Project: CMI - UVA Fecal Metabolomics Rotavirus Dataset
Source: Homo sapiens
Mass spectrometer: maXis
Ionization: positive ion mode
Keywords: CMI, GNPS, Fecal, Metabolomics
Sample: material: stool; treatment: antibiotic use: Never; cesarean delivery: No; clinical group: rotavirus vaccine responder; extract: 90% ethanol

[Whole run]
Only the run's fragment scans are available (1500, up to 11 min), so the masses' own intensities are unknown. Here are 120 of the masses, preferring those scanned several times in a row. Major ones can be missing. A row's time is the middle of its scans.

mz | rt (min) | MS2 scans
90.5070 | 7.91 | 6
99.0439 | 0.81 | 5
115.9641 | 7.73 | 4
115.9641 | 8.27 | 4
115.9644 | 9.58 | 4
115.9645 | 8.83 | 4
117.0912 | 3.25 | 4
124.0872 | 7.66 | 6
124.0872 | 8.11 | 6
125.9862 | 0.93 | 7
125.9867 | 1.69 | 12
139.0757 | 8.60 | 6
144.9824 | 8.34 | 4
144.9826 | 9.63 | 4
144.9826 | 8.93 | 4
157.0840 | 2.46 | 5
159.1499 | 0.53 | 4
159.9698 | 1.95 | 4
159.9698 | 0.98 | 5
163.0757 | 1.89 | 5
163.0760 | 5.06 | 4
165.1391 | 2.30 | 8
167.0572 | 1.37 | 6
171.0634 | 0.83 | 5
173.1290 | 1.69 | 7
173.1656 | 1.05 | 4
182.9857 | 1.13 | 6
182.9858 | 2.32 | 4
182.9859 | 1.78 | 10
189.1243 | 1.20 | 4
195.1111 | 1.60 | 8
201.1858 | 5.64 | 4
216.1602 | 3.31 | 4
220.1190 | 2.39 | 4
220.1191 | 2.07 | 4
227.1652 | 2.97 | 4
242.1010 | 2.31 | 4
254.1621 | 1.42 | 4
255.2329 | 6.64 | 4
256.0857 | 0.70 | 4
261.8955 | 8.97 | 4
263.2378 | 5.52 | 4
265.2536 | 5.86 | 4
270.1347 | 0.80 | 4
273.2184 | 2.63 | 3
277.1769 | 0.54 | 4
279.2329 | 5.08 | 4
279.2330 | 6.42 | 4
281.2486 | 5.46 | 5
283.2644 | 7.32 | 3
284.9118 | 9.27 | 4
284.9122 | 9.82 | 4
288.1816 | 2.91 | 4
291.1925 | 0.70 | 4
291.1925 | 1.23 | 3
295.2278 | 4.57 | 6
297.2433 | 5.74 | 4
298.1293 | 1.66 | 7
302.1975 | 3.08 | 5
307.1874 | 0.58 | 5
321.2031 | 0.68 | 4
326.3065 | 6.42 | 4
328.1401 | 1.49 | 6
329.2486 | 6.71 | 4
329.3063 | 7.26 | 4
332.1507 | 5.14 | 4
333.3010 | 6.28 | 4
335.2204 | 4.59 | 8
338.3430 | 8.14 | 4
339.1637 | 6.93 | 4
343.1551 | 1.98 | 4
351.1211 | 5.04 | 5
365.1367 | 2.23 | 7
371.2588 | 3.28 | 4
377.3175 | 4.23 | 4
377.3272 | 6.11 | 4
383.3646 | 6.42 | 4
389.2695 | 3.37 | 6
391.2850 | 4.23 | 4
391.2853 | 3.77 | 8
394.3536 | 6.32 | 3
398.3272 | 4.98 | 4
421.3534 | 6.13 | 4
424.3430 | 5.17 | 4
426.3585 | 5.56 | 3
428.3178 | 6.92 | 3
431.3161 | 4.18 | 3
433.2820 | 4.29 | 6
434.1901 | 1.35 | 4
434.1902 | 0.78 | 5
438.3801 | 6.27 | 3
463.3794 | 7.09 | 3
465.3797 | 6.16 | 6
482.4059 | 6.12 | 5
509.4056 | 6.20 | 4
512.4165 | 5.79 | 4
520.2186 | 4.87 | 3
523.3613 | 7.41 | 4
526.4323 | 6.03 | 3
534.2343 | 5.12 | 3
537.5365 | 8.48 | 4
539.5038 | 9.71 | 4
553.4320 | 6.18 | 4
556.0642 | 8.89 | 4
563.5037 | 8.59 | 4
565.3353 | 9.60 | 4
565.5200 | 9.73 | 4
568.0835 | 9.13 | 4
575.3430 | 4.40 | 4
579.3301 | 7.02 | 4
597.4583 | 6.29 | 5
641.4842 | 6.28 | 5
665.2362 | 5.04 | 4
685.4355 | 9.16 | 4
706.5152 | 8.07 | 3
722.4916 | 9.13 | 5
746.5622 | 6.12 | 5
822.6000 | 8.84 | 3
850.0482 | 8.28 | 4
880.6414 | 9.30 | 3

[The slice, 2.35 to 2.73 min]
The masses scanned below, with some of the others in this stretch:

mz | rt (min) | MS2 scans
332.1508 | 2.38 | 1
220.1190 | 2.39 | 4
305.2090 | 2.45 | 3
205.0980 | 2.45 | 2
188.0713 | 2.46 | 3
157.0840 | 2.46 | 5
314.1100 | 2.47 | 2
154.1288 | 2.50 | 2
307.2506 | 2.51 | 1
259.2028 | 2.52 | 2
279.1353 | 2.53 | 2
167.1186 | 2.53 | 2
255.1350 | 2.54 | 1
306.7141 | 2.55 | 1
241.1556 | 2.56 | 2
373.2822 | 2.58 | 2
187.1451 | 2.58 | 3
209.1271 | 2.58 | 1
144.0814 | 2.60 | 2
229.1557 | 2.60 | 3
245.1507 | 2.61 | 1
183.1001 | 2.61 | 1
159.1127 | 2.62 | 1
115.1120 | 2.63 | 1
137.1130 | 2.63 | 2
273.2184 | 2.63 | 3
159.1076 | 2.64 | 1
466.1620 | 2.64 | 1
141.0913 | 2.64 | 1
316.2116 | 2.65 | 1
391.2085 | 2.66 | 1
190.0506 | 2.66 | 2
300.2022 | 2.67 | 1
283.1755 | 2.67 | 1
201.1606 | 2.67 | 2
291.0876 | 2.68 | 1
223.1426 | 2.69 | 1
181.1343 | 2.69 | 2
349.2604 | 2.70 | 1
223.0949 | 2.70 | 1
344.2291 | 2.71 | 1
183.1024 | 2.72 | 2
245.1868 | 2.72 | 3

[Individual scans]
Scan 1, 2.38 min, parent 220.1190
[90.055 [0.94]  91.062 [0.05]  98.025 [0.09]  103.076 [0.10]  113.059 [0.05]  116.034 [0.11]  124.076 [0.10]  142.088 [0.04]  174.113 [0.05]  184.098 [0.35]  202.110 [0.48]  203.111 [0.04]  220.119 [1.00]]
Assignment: C9H17NO5, seen as [M+H]+. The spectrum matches pantothenic acid, CC(C)(CO)C(O)C(=O)NCCC(=O)O (MSI level 2). Belongs to Organooxygen compounds.
Annotated peaks: m/z 220.119 precursor | m/z 184.098 C9H14NO3+ (2 H2O lost) | m/z 174.113 C8H16NO3+ (CH2O2 lost) | m/z 124.076 C7H10NO+ | m/z 116.034 C4H6NO3+ (C5H12O2 lost) | m/z 103.076 C5H11O2+ (C4H7NO3 lost) | m/z 98.025 C4H4NO2+ | m/z 90.055 C3H8NO2+ (C6H10O3 lost)

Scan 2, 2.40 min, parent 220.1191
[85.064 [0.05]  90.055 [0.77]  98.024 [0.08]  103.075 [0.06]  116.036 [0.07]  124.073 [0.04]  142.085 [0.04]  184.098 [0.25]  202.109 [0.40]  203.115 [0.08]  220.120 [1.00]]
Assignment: pantothenic acid, C9H17NO5, [M+H]+, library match (level 2). SMILES CC(C)(CO)C(O)C(=O)NCCC(=O)O. (Organic oxygen compounds / Organooxygen compounds).
Annotated peaks: m/z 220.120 precursor | m/z 202.109 C9H16NO4+ (H2O lost) | m/z 184.098 C9H14NO3+ (2 H2O lost) | m/z 103.075 C5H11O2+ (C4H7NO3 lost) | m/z 98.024 C4H4NO2+ | m/z 90.055 C3H8NO2+ (C6H10O3 lost)

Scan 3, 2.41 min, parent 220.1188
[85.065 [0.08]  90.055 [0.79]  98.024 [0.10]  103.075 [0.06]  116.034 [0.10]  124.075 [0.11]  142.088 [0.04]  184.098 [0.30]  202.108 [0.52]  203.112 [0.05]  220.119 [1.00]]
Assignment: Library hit: pantothenic acid; C9H17NO5; [M+H]+; CC(C)(CO)C(O)C(=O)NCCC(=O)O. Compound class: Organic oxygen compounds / Organooxygen compounds.
Annotated peaks: m/z 220.119 precursor | m/z 202.108 C9H16NO4+ (H2O lost) | m/z 184.098 C9H14NO3+ (2 H2O lost) | m/z 116.034 C4H6NO3+ (C5H12O2 lost) | m/z 103.075 C5H11O2+ (C4H7NO3 lost) | m/z 98.024 C4H4NO2+ | m/z 90.055 C3H8NO2+ (C6H10O3 lost) | m/z 85.065 C5H9O+ (C4H9NO4 lost)

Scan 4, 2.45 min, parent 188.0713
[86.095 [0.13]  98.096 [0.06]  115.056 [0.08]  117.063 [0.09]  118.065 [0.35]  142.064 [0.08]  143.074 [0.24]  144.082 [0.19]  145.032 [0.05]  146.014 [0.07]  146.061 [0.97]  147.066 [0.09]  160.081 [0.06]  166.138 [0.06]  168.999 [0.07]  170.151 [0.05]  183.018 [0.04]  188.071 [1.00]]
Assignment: Composition C11H10NO2+; not identified further.
Annotated peaks: m/z 188.071 precursor | m/z 146.061 C9H8NO+ (C2H2O lost) | m/z 144.082 C10H10N+ (CO2 lost) | m/z 143.074 C10H9N+• | m/z 118.065 C8H8N+ (C3H2O2 lost) | m/z 115.056 C9H7+ (C2H3NO2 lost)

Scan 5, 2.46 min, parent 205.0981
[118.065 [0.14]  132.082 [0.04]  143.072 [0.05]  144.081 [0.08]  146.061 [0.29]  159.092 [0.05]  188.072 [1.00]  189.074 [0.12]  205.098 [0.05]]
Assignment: C11H12N2O2, seen as [M+H]+. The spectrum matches Tryptophan, NC(Cc1c[nH]c2ccccc12)C(=O)O (MSI level 2). The isomer O=C(O)CNCc1c[nH]c2ccccc12 fits about as well. Belongs to Indoles and derivatives.
Annotated peaks: m/z 205.098 precursor | m/z 188.072 C11H10NO2+ (NH3 lost) | m/z 159.092 C10H11N2+ (CH2O2 lost) | m/z 146.061 C9H8NO+ (C2H5NO lost) | m/z 144.081 C10H10N+ (CH3NO2 lost) | m/z 118.065 C8H8N+ (C3H5NO2 lost)

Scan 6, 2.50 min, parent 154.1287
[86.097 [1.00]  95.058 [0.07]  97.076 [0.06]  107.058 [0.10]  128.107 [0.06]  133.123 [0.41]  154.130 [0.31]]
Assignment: Unassigned.

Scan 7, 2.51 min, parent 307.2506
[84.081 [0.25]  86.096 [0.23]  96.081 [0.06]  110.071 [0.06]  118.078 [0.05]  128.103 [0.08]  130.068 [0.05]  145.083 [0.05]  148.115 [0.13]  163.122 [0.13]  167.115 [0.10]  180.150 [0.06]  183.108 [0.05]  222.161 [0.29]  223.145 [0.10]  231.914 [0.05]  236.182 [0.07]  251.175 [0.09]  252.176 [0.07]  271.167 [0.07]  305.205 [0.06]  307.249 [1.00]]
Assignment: Small ions: 110.071 C5H8N3+, 96.081 C6H10N+, 84.081 C5H10N+.

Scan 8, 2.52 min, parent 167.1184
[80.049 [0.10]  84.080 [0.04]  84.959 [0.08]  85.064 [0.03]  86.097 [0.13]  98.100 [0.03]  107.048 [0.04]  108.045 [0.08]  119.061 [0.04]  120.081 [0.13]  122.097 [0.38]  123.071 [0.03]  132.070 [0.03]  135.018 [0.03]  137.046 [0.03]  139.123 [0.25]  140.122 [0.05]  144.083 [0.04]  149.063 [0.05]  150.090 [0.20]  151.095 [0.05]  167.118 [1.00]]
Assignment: Ion C9H15N2O+, likely [M+H]+ of C9H14N2O; structure open.
Annotated peaks: m/z 167.118 precursor | m/z 139.123 C8H15N2+ (CO lost) | m/z 122.097 C8H12N+ (CH3NO lost) | m/z 120.081 C8H10N+ (CH5NO lost) | m/z 119.061 C7H7N2+ | m/z 108.045 C6H6NO+ (C3H9N lost) | m/z 86.097 C5H12N+ (C4H3NO lost) | m/z 85.064 C5H9O+ (C4H6N2 lost) | m/z 84.080 C5H10N+ (C4H5NO lost) | m/z 80.049 C5H6N+ (C4H9NO lost)

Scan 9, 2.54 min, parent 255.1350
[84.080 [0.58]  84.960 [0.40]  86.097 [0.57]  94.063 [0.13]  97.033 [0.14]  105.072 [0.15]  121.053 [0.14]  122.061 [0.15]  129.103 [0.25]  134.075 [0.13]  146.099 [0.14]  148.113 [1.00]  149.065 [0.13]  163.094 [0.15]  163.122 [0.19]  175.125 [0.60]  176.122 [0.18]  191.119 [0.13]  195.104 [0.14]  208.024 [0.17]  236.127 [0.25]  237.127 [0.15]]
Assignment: Best ion formula, uncertain: C12H19N2O4+.

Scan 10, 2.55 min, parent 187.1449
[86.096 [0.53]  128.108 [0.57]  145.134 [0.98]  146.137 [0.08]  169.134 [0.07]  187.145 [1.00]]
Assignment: Composition C9H19N2O2+; not identified further. Likely class: Carboxylic acids and derivatives.
Annotated peaks: m/z 187.145 precursor | m/z 169.134 C9H17N2O+ (H2O lost) | m/z 145.134 C7H17N2O+ (C2H2O lost) | m/z 128.108 C7H14NO+ (C2H5NO lost) | m/z 86.096 C5H12N+ (C4H7NO2 lost)

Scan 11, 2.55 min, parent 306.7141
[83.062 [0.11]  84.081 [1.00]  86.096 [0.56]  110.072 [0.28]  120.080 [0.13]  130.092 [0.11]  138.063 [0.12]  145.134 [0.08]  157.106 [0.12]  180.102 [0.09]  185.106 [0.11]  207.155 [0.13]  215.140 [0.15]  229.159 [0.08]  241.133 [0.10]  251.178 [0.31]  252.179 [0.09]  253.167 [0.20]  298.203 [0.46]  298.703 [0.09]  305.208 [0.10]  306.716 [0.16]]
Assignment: Small ions: 84.081 C5H10N+.

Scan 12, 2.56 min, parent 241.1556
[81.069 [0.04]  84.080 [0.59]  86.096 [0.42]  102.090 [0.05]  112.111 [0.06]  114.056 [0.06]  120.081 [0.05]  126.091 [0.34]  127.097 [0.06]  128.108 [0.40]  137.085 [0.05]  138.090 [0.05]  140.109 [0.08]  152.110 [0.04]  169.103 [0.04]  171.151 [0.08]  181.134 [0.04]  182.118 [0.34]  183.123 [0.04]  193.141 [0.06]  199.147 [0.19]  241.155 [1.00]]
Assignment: Composition C12H21N2O3+; not identified further.
Annotated peaks: m/z 241.155 precursor | m/z 182.118 C10H16NO2+ (C2H5NO lost) | m/z 181.134 C10H17N2O+ (C2H4O2 lost) | m/z 171.151 C9H19N2O+ (C3H2O2 lost) | m/z 128.108 C7H14NO+ (C5H7NO2 lost) | m/z 126.091 C7H12NO+ (C5H9NO2 lost) | m/z 120.081 C8H10N+ (C4H11NO3 lost) | m/z 114.056 C5H8NO2+ (C7H13NO lost) | m/z 112.111 C7H14N+ (C5H7NO3 lost) | m/z 86.096 C5H12N+ (C7H9NO3 lost) | m/z 84.080 C5H10N+ (C7H11NO3 lost)

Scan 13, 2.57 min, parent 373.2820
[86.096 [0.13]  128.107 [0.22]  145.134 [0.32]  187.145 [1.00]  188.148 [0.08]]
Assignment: Composition C18H37N4O4+; not identified further. Likely class: Carboxylic acids and derivatives.
Annotated peaks: m/z 187.145 C9H19N2O2+ (C9H18N2O2 lost) | m/z 145.134 C7H17N2O+ | m/z 128.107 C7H14NO+ | m/z 86.096 C5H12N+

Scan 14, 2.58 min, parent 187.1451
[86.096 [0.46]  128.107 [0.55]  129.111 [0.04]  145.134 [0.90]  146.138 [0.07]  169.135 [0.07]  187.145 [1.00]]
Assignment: N-(5-acetamidopentyl)acetamide, CC(=O)NCCCCCNC(C)=O; C9H18N2O2, [M+H]+. No standard was run. Likely class: Carboxylic acids and derivatives.
Structure candidates for C9H18N2O2 [M+H]+, most likely first: N-(5-acetamidopentyl)acetamide, CC(=O)NCCCCCNC(C)=O, p=1.00 | something else, p=0.00
Annotated peaks: m/z 187.145 precursor | m/z 169.135 C9H17N2O+ (H2O lost) | m/z 145.134 C7H17N2O+ (C2H2O lost) | m/z 128.107 C7H14NO+ (C2H5NO lost) | m/z 86.096 C5H12N+ (C4H7NO2 lost)

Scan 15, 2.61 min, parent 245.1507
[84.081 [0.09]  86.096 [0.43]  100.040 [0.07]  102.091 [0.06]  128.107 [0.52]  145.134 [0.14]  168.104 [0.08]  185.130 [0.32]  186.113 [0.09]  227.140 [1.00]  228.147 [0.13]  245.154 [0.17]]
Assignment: Ion C11H21N2O4+, likely [M+H]+ of C11H20N2O4; structure open. Likely class: Fatty Acyls.
Structure candidates for C11H20N2O4 [M+H]+, most likely first: CC(=O)NCCCCCNC(=O)CCC(=O)O (in silico), p=0.22 | something else, p=0.78
Annotated peaks: m/z 227.140 C11H19N2O3+ (H2O lost) | m/z 186.113 C9H16NO3+ (C2H5NO lost) | m/z 185.130 C9H17N2O2+ (C2H4O2 lost) | m/z 145.134 C7H17N2O+ (C4H4O3 lost) | m/z 128.107 C7H14NO+ (C4H7NO3 lost) | m/z 102.091 C5H12NO+ (C6H9NO3 lost) | m/z 100.040 C4H6NO2+ (C7H15NO2 lost) | m/z 86.096 C5H12N+ (C6H9NO4 lost) | m/z 84.081 C5H10N+ (C6H11NO4 lost)

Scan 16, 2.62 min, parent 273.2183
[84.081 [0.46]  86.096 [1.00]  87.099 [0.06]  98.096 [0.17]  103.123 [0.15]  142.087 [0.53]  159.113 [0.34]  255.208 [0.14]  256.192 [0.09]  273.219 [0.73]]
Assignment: Ion C14H29N2O3+, likely [M+H]+ of C14H28N2O3; structure open.
Annotated peaks: m/z 273.219 precursor | m/z 256.192 C14H26NO3+ (NH3 lost) | m/z 255.208 C14H27N2O2+ (H2O lost) | m/z 159.113 C7H15N2O2+ (C7H14O lost) | m/z 142.087 C7H12NO2+ (C7H17NO lost) | m/z 103.123 C5H15N2+ (C9H14O3 lost) | m/z 98.096 C6H12N+ (C8H17NO3 lost) | m/z 86.096 C5H12N+ (C9H17NO3 lost) | m/z 84.081 C5H10N+ (C9H19NO3 lost)

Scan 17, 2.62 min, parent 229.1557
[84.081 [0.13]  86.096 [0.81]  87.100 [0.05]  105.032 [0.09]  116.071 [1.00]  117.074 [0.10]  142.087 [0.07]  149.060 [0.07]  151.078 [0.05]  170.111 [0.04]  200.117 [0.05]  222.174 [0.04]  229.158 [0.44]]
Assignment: Ion C11H21N2O3+, likely [M+H]+ of C11H20N2O3; structure open. Likely class: Carboxylic acids and derivatives.
Structure candidates for C11H20N2O3 [M+H]+, most likely first: H-Ile-Pro-OH, CCC(C)C(N)C(=O)N1CCCC1C(=O)O, p=0.17 | Leucylproline, CC(C)CC(N)C(=O)N1CCCC1C(=O)O, p=0.14 | something else, p=0.69
Annotated peaks: m/z 229.158 precursor | m/z 142.087 C7H12NO2+ (C4H9NO lost) | m/z 116.071 C5H10NO2+ (C6H11NO lost) | m/z 86.096 C5H12N+ (C6H9NO3 lost) | m/z 84.081 C5H10N+ (C6H11NO3 lost)

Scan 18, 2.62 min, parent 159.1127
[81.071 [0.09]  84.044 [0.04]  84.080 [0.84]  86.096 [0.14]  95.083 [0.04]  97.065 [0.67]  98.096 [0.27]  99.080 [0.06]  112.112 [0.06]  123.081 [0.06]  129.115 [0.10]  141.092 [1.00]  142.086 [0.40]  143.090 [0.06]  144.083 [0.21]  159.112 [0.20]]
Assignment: Best ion formula, uncertain: C7H15N2O2+.
Annotated peaks: m/z 159.112 precursor | m/z 142.086 C7H12NO2+ (NH3 lost) | m/z 99.080 C6H11O+ (CH4N2O lost) | m/z 98.096 C6H12N+ (CH3NO2 lost) | m/z 97.065 C6H9O+ (CH6N2O lost) | m/z 86.096 C5H12N+ (C2H3NO2 lost) | m/z 84.080 C5H10N+ (C2H5NO2 lost) | m/z 81.071 C6H9+ (CH6N2O2 lost)

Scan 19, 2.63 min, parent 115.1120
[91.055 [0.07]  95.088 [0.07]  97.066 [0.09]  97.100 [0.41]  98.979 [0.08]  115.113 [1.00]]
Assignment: Ion C7H15O+, likely [M+H]+ of C7H14O; structure open.

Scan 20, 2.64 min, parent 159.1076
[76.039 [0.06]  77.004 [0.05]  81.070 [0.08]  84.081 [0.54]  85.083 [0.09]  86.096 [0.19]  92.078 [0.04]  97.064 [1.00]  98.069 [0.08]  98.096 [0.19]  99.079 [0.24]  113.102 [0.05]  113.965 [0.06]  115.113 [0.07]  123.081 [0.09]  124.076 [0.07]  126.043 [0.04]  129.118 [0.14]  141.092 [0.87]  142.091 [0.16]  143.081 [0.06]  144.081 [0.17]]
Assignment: Small ions: 98.096 C6H12N+, 86.096 C5H12N+, 84.081 C5H10N+.

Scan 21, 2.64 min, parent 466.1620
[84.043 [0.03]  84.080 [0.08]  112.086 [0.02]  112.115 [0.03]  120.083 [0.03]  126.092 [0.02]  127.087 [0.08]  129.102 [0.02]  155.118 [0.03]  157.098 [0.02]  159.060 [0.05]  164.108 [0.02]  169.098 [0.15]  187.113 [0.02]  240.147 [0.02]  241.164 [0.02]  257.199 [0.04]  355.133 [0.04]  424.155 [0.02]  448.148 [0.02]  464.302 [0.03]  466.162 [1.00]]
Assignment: Small ions: 164.108 C10H14NO+, 157.098 C7H13N2O2+, 155.118 C8H15N2O+, 126.092 C7H12NO+, 84.080 C5H10N+.

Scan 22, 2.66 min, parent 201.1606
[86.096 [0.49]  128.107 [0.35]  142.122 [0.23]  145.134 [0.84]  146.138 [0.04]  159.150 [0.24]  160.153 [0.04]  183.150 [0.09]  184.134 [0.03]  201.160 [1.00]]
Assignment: [M+H]+ of C10H20N2O2; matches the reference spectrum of CCC(=O)NCCCCCNC(C)=O.
Annotated peaks: m/z 201.160 precursor | m/z 184.134 C10H18NO2+ (NH3 lost) | m/z 183.150 C10H19N2O+ (H2O lost) | m/z 159.150 C8H19N2O+ (C2H2O lost) | m/z 145.134 C7H17N2O+ (C3H4O lost) | m/z 142.122 C8H16NO+ (C2H5NO lost) | m/z 128.107 C7H14NO+ (C3H7NO lost) | m/z 86.096 C5H12N+ (C5H9NO2 lost)

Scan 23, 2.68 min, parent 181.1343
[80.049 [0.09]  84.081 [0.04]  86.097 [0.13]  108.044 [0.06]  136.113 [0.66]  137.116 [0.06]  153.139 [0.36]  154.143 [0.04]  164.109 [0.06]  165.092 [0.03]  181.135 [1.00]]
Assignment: Composition C10H17N2O+; not identified further.
Annotated peaks: m/z 181.135 precursor | m/z 153.139 C9H17N2+ (CO lost) | m/z 136.113 C9H14N+ (CH3NO lost) | m/z 108.044 C6H6NO+ (C4H11N lost) | m/z 86.097 C5H12N+ (C5H5NO lost) | m/z 84.081 C5H10N+ (C5H7NO lost) | m/z 80.049 C5H6N+ (C5H11NO lost)

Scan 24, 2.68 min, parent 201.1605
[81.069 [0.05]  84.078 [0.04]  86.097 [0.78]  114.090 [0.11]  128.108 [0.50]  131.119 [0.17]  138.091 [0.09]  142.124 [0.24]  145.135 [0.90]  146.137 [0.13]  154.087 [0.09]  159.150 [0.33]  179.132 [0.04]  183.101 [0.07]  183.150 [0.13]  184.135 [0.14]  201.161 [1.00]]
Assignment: Ion C10H21N2O2+, likely [M+H]+ of C10H20N2O2; structure open. A better scan would help confirm this.
Annotated peaks: m/z 201.161 precursor | m/z 183.150 C10H19N2O+ (H2O lost) | m/z 159.150 C8H19N2O+ (C2H2O lost) | m/z 145.135 C7H17N2O+ (C3H4O lost) | m/z 142.124 C8H16NO+ (C2H5NO lost) | m/z 131.119 C6H15N2O+ (C4H6O lost) | m/z 128.108 C7H14NO+ (C3H7NO lost) | m/z 86.097 C5H12N+ (C5H9NO2 lost) | m/z 81.069 C6H9+ (C4H12N2O2 lost)

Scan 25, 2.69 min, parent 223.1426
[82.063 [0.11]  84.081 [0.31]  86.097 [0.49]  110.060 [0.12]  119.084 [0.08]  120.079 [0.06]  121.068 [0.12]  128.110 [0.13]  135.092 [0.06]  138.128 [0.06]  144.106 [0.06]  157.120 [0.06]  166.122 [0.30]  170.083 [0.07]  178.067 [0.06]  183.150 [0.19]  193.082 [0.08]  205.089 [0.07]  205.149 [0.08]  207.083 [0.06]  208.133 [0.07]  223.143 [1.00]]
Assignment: Appears at about the same time as scan 22, and together they fit one molecule, C10H20N2O2, as [M+H]+ there and [M+Na]+ here. That would make the ion C10H20N2NaO2+.
Annotated peaks: m/z 223.143 precursor | m/z 183.150 C10H19N2O+ (HNaO lost) | m/z 166.122 C10H16NO+ | m/z 138.128 C9H16N+ (CH4NNaO2 lost) | m/z 135.092 C8H11N2+ | m/z 120.079 C6H11NNa+ (C4H9NO2 lost) | m/z 110.060 C6H8NO+ | m/z 86.097 C5H12N+ (C5H8NNaO2 lost) | m/z 84.081 C5H10N+ (C5H10NNaO2 lost) | m/z 82.063 C3H9NNa+ (C7H11NO2 lost)

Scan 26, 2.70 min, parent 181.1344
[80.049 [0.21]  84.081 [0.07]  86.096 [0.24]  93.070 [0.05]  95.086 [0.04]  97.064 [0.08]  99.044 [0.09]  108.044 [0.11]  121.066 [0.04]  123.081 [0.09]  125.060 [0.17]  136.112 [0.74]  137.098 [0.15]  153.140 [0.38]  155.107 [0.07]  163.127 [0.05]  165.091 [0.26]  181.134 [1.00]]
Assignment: Composition C10H17N2O+; not identified further.
Annotated peaks: m/z 181.134 precursor | m/z 153.140 C9H17N2+ (CO lost) | m/z 136.112 C9H14N+ (CH3NO lost) | m/z 123.081 C8H11O+ (C2H6N2 lost) | m/z 121.066 C8H9O+ (C2H8N2 lost) | m/z 108.044 C6H6NO+ (C4H11N lost) | m/z 95.086 C7H11+ (C3H6N2O lost) | m/z 93.070 C7H9+ (C3H8N2O lost) | m/z 86.096 C5H12N+ (C5H5NO lost) | m/z 84.081 C5H10N+ (C5H7NO lost) | m/z 80.049 C5H6N+ (C5H11NO lost)

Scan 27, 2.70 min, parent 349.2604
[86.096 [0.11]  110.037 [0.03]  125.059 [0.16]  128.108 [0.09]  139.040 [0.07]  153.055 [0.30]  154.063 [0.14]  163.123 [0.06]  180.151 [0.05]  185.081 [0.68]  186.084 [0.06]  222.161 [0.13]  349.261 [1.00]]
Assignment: Small ions: 163.123 C10H15N2+, 139.040 C7H7O3+, 128.108 C7H14NO+, 86.096 C5H12N+.

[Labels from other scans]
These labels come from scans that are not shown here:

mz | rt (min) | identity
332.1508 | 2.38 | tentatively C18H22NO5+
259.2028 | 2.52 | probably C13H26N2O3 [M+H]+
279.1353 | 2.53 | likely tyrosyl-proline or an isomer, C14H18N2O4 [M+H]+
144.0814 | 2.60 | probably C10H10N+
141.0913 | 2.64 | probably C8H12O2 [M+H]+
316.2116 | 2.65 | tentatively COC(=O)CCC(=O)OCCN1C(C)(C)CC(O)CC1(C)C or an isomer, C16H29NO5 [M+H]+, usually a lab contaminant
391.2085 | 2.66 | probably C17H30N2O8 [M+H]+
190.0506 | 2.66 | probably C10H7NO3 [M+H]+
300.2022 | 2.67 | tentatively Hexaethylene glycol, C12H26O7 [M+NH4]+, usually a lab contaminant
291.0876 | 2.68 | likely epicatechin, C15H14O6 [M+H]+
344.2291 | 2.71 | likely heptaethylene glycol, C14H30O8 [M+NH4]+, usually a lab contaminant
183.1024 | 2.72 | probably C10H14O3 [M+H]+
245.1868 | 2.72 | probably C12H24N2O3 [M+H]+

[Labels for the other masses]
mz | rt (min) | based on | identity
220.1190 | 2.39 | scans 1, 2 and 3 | putatively pantothenic acid, C9H17NO5 [M+H]+
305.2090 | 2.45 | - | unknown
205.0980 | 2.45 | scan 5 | putatively Tryptophan or an isomer, C11H12N2O2 [M+H]+
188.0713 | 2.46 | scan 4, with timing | probably [M+H-NH3]+ of the molecule that gives 205.0980 (putatively Tryptophan or an isomer)
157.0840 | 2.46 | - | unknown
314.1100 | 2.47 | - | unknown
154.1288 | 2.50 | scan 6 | unknown
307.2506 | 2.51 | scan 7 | unknown
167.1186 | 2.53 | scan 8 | probably C9H14N2O [M+H]+
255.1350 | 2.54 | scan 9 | tentatively C12H19N2O4+
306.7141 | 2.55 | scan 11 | unknown
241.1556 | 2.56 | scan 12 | C12H21N2O3+
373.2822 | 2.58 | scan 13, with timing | probably [2M+H]+ of the molecule that gives 187.1451 (N-(5-acetamidopentyl)acetamide)
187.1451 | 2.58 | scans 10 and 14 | N-(5-acetamidopentyl)acetamide, C9H18N2O2 [M+H]+
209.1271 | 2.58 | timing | probably [M+Na]+ of the molecule that gives 187.1451 (N-(5-acetamidopentyl)acetamide)
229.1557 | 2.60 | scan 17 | probably C11H20N2O3 [M+H]+
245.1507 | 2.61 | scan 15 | probably C11H20N2O4 [M+H]+
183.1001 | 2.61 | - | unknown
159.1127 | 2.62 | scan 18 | tentatively C7H15N2O2+
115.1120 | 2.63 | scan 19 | probably C7H14O [M+H]+
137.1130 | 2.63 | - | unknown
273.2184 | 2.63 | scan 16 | probably C14H28N2O3 [M+H]+
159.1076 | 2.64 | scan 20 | unknown
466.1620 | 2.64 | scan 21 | unknown
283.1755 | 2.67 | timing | probably [M+H]+ of the molecule that gives 300.2022 (tentatively Hexaethylene glycol), usually a lab contaminant
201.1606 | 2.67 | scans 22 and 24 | putatively CCC(=O)NCCCCCNC(C)=O, C10H20N2O2 [M+H]+
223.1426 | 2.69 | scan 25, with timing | probably [M+Na]+ of the molecule that gives 201.1606 (putatively CCC(=O)NCCCCCNC(C)=O)
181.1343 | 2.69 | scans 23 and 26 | C10H17N2O+
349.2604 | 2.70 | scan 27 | unknown
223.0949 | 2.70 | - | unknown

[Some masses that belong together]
- At 2.45 min, 2 masses probably come from one molecule, putatively Tryptophan or an isomer (C11H12N2O2): 205.0980 [M+H]+ and 188.0713 [M+H-NH3]+.
- At 2.58 min, 3 masses probably come from one molecule, N-(5-acetamidopentyl)acetamide (C9H18N2O2): 187.1451 [M+H]+, 209.1271 [M+Na]+ and 373.2822 [2M+H]+.
- At 2.67 min, 2 masses probably come from one molecule, tentatively Hexaethylene glycol (C12H26O7), usually a lab contaminant: 300.2022 [M+NH4]+ and 283.1755 [M+H]+.
- At 2.67 min, 2 masses probably come from one molecule, putatively CCC(=O)NCCCCCNC(C)=O (C10H20N2O2): 201.1606 [M+H]+ and 223.1426 [M+Na]+.